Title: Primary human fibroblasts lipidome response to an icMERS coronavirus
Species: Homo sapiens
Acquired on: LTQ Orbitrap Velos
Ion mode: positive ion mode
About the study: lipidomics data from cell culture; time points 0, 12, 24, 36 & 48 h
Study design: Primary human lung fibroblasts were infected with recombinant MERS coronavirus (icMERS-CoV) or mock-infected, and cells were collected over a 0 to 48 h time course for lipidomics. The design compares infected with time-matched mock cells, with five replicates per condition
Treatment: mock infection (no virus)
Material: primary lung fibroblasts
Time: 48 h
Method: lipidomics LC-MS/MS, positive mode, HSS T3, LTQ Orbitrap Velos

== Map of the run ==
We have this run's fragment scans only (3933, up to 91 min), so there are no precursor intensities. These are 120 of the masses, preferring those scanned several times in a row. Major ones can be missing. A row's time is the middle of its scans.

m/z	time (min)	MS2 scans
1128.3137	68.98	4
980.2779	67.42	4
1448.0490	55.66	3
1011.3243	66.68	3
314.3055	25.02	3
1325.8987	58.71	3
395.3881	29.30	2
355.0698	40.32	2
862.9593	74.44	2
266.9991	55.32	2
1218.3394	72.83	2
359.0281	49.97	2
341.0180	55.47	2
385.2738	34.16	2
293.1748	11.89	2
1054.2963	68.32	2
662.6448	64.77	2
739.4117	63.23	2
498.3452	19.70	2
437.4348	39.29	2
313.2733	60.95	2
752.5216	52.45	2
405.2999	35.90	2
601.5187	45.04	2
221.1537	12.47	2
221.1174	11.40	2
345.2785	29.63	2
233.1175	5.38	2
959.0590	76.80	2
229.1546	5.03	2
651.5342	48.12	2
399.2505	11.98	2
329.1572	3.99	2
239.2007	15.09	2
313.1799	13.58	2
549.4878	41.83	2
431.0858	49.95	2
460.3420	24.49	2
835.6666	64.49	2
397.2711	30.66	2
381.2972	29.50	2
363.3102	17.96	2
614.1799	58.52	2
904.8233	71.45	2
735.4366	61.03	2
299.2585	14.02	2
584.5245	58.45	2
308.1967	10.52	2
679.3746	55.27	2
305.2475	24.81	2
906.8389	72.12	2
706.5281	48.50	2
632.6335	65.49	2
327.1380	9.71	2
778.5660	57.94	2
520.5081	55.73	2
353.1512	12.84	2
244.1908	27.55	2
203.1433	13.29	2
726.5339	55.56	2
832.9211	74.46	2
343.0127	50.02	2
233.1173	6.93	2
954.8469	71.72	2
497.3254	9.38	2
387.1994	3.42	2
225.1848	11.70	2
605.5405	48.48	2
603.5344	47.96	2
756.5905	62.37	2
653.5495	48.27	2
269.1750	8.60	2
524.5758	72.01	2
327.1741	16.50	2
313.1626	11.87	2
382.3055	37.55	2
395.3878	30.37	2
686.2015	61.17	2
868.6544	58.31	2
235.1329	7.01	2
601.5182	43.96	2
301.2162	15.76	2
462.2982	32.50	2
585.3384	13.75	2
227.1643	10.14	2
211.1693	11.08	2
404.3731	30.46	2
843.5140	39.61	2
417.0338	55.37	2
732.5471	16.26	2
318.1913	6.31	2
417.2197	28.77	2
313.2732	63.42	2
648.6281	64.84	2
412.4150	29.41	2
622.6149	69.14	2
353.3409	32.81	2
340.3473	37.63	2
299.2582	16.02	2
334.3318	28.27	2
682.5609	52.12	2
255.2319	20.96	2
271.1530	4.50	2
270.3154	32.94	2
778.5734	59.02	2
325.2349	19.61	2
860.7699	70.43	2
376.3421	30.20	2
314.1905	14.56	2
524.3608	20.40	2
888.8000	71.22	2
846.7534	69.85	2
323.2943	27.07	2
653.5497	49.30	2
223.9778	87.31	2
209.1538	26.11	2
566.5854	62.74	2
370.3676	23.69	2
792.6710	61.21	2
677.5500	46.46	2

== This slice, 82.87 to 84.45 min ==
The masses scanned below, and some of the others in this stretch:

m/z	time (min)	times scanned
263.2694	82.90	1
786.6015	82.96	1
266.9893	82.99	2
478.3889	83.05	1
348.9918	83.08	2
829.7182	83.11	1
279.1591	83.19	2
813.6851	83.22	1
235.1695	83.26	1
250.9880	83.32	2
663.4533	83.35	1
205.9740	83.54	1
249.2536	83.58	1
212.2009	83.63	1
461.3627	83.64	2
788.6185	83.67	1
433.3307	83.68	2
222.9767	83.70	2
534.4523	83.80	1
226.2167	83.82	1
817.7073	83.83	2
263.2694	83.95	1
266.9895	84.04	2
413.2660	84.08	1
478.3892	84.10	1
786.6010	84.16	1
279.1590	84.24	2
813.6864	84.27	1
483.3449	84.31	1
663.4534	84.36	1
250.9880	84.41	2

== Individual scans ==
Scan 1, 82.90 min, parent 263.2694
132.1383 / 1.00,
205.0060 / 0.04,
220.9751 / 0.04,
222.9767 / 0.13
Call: Ion formula probably C14H35N2O2+.
Assigned peaks:
  132.1383 = C7H18NO+

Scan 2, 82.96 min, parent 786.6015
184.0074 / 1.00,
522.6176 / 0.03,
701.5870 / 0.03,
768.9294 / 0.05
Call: Ion formula probably C44H85NO8P+.

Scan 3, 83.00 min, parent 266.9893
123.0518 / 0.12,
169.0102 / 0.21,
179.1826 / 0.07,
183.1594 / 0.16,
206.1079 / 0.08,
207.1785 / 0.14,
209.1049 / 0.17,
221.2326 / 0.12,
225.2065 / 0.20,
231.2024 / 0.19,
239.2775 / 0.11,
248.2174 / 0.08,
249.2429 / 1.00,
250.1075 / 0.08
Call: Reads as inorganic or metal-containing ion. A better scan would help confirm this.

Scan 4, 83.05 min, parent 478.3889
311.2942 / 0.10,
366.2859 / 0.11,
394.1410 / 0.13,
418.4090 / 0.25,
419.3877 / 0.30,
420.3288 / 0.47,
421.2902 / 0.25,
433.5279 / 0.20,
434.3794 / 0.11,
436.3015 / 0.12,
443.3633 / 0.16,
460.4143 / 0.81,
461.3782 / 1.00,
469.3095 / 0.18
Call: Ion formula probably C29H52NO4+. Much of the strong signal is not assigned to this ion.

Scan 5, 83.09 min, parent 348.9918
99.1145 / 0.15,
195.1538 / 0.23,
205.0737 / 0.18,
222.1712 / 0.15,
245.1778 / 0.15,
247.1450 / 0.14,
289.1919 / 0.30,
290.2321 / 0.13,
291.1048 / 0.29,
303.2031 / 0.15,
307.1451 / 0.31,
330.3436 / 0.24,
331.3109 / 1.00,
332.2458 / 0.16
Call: No confident formula. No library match.

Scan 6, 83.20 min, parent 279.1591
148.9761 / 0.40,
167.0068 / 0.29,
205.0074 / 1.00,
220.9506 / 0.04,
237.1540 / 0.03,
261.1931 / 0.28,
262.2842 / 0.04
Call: The ion is C16H23O4+. A better scan would help confirm this. Much of the strong signal is not assigned to this ion.

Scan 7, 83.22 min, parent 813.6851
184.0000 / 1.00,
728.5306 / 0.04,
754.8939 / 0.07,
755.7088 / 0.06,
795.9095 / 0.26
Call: Likely formula C47H93N2O6P ([M+H]+, ion C47H94N2O6P+). Likely class: Sphingolipids. A better scan would help confirm this.
Assigned peaks:
  184.0000 = C3H7NO6P+

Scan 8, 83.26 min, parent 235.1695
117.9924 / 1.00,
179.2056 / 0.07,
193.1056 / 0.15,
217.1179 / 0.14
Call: Ion formula probably C15H23O2+. A better scan would help confirm this. Much of the strong signal is not assigned to this ion.

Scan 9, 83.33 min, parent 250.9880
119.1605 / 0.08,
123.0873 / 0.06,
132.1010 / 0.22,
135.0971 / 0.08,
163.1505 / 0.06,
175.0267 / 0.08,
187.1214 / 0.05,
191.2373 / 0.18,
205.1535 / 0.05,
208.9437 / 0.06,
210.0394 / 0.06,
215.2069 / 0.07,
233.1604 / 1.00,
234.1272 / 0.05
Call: Reads as inorganic or metal-containing ion. A better scan would help confirm this.

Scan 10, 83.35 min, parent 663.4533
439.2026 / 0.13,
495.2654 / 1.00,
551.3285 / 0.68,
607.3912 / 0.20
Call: Likely Tris(2,4-di-tert-butylphenyl)phosphate, CC(C)(C)c1ccc(OP(=O)(Oc2ccc(C(C)(C)C)cc2C(C)(C)C)Oc2ccc(C(C)(C)C)cc2C(C)(C)C)c(C(C)(C)C)c1 (C42H63O4P, [M+H]+). Likely class: Organic phosphoric acids and derivatives.
Assigned peaks:
  439.2026 = C26H32O4P+
  495.2654 = C30H40O4P+
  551.3285 = C34H48O4P+
  607.3912 = C38H56O4P+ loss of C4H8
Structure candidates for C42H63O4P [M+H]+, most likely first:
  Tris(2,4-di-tert-butylphenyl)phosphate, CC(C)(C)c1ccc(OP(=O)(Oc2ccc(C(C)(C)C)cc2C(C)(C)C)Oc2ccc(C(C)(C)C)cc2C(C)(C)C)c(C(C)(C)C)c1 80%
  tris(3,5-ditert-butylphenyl) phosphate, CC(C)(C)c1cc(OP(=O)(Oc2cc(C(C)(C)C)cc(C(C)(C)C)c2)Oc2cc(C(C)(C)C)cc(C(C)(C)C)c2)cc(C(C)(C)C)c1 4%
  something else 16%

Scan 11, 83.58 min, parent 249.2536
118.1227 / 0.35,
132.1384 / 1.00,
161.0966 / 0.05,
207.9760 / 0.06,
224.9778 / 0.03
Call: Small ions: 132.1384 C7H18NO+, 118.1227 C6H16NO+. No confident formula. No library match.

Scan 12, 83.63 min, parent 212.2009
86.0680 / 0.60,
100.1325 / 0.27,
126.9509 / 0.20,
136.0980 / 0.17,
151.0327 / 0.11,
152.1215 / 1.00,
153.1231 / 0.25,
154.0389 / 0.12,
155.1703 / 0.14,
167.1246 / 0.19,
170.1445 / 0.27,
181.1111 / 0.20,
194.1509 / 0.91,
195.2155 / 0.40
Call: Ion formula probably C13H26NO+. Much of the strong signal is not assigned to this ion.

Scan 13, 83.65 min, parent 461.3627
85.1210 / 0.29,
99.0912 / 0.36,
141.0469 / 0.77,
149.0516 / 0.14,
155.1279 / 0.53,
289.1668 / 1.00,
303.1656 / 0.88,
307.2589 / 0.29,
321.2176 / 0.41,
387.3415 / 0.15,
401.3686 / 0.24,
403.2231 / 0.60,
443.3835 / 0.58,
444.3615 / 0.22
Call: The ion is C29H49O4+. A better scan would help confirm this. Much of the strong signal is not assigned to this ion.

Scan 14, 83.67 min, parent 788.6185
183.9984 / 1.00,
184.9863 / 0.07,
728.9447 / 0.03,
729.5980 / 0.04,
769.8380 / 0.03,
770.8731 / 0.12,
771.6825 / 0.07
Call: Ion formula probably C44H87NO8P+. A better scan would help confirm this. Much of the strong signal is not assigned to this ion.

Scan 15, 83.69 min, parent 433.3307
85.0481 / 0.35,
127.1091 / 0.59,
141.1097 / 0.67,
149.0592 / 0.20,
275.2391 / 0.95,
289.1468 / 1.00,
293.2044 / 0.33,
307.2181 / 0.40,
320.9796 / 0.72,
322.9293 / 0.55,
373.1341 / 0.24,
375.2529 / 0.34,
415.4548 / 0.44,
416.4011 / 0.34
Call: Ion formula probably C27H45O4+. Much of the strong signal is not assigned to this ion.

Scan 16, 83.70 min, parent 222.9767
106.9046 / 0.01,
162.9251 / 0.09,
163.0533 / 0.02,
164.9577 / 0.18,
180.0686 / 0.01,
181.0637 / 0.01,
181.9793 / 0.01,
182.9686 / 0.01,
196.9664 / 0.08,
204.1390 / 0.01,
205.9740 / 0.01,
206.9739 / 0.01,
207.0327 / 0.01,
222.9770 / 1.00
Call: Reads as inorganic or metal-containing ion.

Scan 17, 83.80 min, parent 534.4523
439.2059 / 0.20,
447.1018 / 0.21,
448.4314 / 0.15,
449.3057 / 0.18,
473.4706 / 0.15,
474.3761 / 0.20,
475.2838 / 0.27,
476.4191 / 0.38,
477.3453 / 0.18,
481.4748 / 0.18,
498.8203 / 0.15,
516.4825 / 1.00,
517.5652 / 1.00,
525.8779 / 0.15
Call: Ion formula probably C33H60NO4+. A better scan would help confirm this.

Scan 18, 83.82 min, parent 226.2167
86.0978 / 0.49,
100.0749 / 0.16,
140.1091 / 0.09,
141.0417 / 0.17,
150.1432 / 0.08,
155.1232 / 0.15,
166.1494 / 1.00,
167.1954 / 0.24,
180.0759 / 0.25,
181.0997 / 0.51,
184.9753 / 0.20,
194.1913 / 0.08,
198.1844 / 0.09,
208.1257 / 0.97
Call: Ion formula probably C14H28NO+. A better scan would help confirm this. Much of the strong signal is not assigned to this ion.

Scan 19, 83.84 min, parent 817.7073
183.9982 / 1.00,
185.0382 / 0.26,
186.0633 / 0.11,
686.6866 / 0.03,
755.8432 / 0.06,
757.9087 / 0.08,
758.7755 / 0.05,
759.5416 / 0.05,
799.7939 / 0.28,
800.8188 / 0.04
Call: Ion formula probably C47H96N2O6P+. The selected precursor is its M+2 isotope peak.

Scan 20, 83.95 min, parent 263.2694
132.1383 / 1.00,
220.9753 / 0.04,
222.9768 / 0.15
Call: Ion formula probably C14H35N2O2+.
Assigned peaks:
  132.1383 = C7H18NO+

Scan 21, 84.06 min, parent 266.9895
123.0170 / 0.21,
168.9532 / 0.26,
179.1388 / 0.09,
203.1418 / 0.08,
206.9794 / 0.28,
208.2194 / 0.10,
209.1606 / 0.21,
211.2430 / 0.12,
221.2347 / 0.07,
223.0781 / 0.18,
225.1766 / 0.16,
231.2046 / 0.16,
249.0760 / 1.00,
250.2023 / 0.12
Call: Reads as inorganic or metal-containing ion. A better scan would help confirm this.

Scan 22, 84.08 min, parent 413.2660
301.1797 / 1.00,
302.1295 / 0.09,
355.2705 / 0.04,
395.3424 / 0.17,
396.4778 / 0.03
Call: Ion formula probably C24H38NaO4+. Likely class: Phenol esters.
Assigned peaks:
  301.1797 = C19H25O3+

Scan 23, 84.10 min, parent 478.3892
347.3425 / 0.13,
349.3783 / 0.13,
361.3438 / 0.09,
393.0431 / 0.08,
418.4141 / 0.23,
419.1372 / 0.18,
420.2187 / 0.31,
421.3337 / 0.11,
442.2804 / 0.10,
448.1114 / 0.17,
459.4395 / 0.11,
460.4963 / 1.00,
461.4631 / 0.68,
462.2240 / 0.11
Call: Ion formula probably C29H52NO4+. A better scan would help confirm this. Much of the strong signal is not assigned to this ion.

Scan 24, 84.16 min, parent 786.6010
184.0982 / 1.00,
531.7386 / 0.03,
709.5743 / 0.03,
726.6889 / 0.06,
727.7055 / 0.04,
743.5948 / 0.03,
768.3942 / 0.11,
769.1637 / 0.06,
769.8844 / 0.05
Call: Ion formula probably C44H85NO8P+.

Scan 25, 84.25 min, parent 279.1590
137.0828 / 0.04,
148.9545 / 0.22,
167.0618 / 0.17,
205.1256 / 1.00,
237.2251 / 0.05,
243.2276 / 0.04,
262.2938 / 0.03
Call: The ion is C16H23O4+. A better scan would help confirm this. Much of the strong signal is not assigned to this ion.

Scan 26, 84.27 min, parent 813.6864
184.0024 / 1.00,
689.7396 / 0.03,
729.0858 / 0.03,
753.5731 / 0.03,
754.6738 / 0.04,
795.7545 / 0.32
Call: Ion formula probably C47H94N2O6P+. A better scan would help confirm this.

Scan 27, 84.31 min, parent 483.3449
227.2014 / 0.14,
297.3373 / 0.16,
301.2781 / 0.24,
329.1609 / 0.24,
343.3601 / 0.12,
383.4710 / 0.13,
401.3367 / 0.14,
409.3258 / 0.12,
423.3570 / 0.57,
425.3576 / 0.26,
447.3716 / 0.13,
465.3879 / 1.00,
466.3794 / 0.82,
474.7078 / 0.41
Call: Ion formula probably C29H48NaO4+. This ion alone may not settle the call.

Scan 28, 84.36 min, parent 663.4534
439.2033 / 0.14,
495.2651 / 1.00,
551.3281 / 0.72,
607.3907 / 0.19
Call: Likely Tris(2,4-di-tert-butylphenyl)phosphate, CC(C)(C)c1ccc(OP(=O)(Oc2ccc(C(C)(C)C)cc2C(C)(C)C)Oc2ccc(C(C)(C)C)cc2C(C)(C)C)c(C(C)(C)C)c1 (C42H63O4P, [M+H]+). Likely class: Organic phosphoric acids and derivatives.
Assigned peaks:
  439.2033 = C26H32O4P+
  495.2651 = C30H40O4P+
  551.3281 = C34H48O4P+
  607.3907 = C38H56O4P+ loss of C4H8
Structure candidates for C42H63O4P [M+H]+, most likely first:
  Tris(2,4-di-tert-butylphenyl)phosphate, CC(C)(C)c1ccc(OP(=O)(Oc2ccc(C(C)(C)C)cc2C(C)(C)C)Oc2ccc(C(C)(C)C)cc2C(C)(C)C)c(C(C)(C)C)c1 80%
  tris(3,5-ditert-butylphenyl) phosphate, CC(C)(C)c1cc(OP(=O)(Oc2cc(C(C)(C)C)cc(C(C)(C)C)c2)Oc2cc(C(C)(C)C)cc(C(C)(C)C)c2)cc(C(C)(C)C)c1 4%
  something else 16%

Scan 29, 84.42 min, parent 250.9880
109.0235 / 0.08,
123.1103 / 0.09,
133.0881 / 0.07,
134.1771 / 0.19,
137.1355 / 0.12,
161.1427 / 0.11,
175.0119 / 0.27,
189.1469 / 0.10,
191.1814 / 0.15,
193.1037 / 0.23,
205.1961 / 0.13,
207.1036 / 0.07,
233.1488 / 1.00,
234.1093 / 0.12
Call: Reads as inorganic or metal-containing ion. A better scan would help confirm this.

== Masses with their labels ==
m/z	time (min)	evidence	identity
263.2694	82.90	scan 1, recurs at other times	tentatively C14H35N2O2+ (perhaps background, or a peak's tail)
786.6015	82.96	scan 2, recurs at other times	tentatively C44H85NO8P+ (perhaps background, or a peak's tail)
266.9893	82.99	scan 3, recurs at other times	probably an inorganic or metal-containing ion (perhaps background, or a peak's tail)
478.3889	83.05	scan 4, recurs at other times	tentatively C29H52NO4+ (the spectrum may be mixed) (perhaps background, or a peak's tail)
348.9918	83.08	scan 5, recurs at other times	unknown (perhaps background, or a peak's tail)
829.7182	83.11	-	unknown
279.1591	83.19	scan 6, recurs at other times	probably C16H23O4+ (the spectrum may be mixed) (perhaps background, or a peak's tail)
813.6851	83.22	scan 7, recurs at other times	probably C47H93N2O6P [M+H]+ (perhaps background, or a peak's tail)
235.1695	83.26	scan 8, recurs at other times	tentatively C15H23O2+ (the spectrum may be mixed) (perhaps background, or a peak's tail)
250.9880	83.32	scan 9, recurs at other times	probably an inorganic or metal-containing ion (perhaps background, or a peak's tail)
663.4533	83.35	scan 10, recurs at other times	likely Tris(2,4-di-tert-butylphenyl)phosphate, C42H63O4P [M+H]+, usually a lab contaminant (perhaps background, or a peak's tail)
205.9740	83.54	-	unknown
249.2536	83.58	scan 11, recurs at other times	unknown (perhaps background, or a peak's tail)
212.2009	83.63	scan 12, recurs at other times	tentatively C13H26NO+ (the spectrum may be mixed) (perhaps background, or a peak's tail)
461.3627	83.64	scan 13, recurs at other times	probably C29H49O4+ (the spectrum may be mixed) (perhaps background, or a peak's tail)
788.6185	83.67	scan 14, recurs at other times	tentatively C44H87NO8P+ (the spectrum may be mixed) (perhaps background, or a peak's tail)
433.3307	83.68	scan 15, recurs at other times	tentatively C27H45O4+ (the spectrum may be mixed) (perhaps background, or a peak's tail)
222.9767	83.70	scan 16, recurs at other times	probably an inorganic or metal-containing ion (perhaps background, or a peak's tail)
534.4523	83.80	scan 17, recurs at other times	tentatively C33H60NO4+ (perhaps background, or a peak's tail)
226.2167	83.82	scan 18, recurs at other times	tentatively C14H28NO+ (the spectrum may be mixed) (perhaps background, or a peak's tail)
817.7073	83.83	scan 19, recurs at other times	perhaps an isotope peak of C47H96N2O6P+ (perhaps background, or a peak's tail)
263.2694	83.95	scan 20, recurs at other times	tentatively C14H35N2O2+ (perhaps background, or a peak's tail)
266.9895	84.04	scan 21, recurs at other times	probably an inorganic or metal-containing ion (perhaps background, or a peak's tail)
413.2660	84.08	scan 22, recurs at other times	tentatively C24H38NaO4+ (perhaps background, or a peak's tail)
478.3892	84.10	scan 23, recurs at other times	tentatively C29H52NO4+ (the spectrum may be mixed) (perhaps background, or a peak's tail)
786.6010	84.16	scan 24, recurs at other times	tentatively C44H85NO8P+ (perhaps background, or a peak's tail)
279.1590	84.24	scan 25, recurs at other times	probably C16H23O4+ (the spectrum may be mixed) (perhaps background, or a peak's tail)
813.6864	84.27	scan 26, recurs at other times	tentatively C47H94N2O6P+ (perhaps background, or a peak's tail)
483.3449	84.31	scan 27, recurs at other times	tentatively C29H48NaO4+ (perhaps background, or a peak's tail)
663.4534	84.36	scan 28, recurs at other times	likely Tris(2,4-di-tert-butylphenyl)phosphate, C42H63O4P [M+H]+, usually a lab contaminant (perhaps background, or a peak's tail)
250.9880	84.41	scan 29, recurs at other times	probably an inorganic or metal-containing ion (perhaps background, or a peak's tail)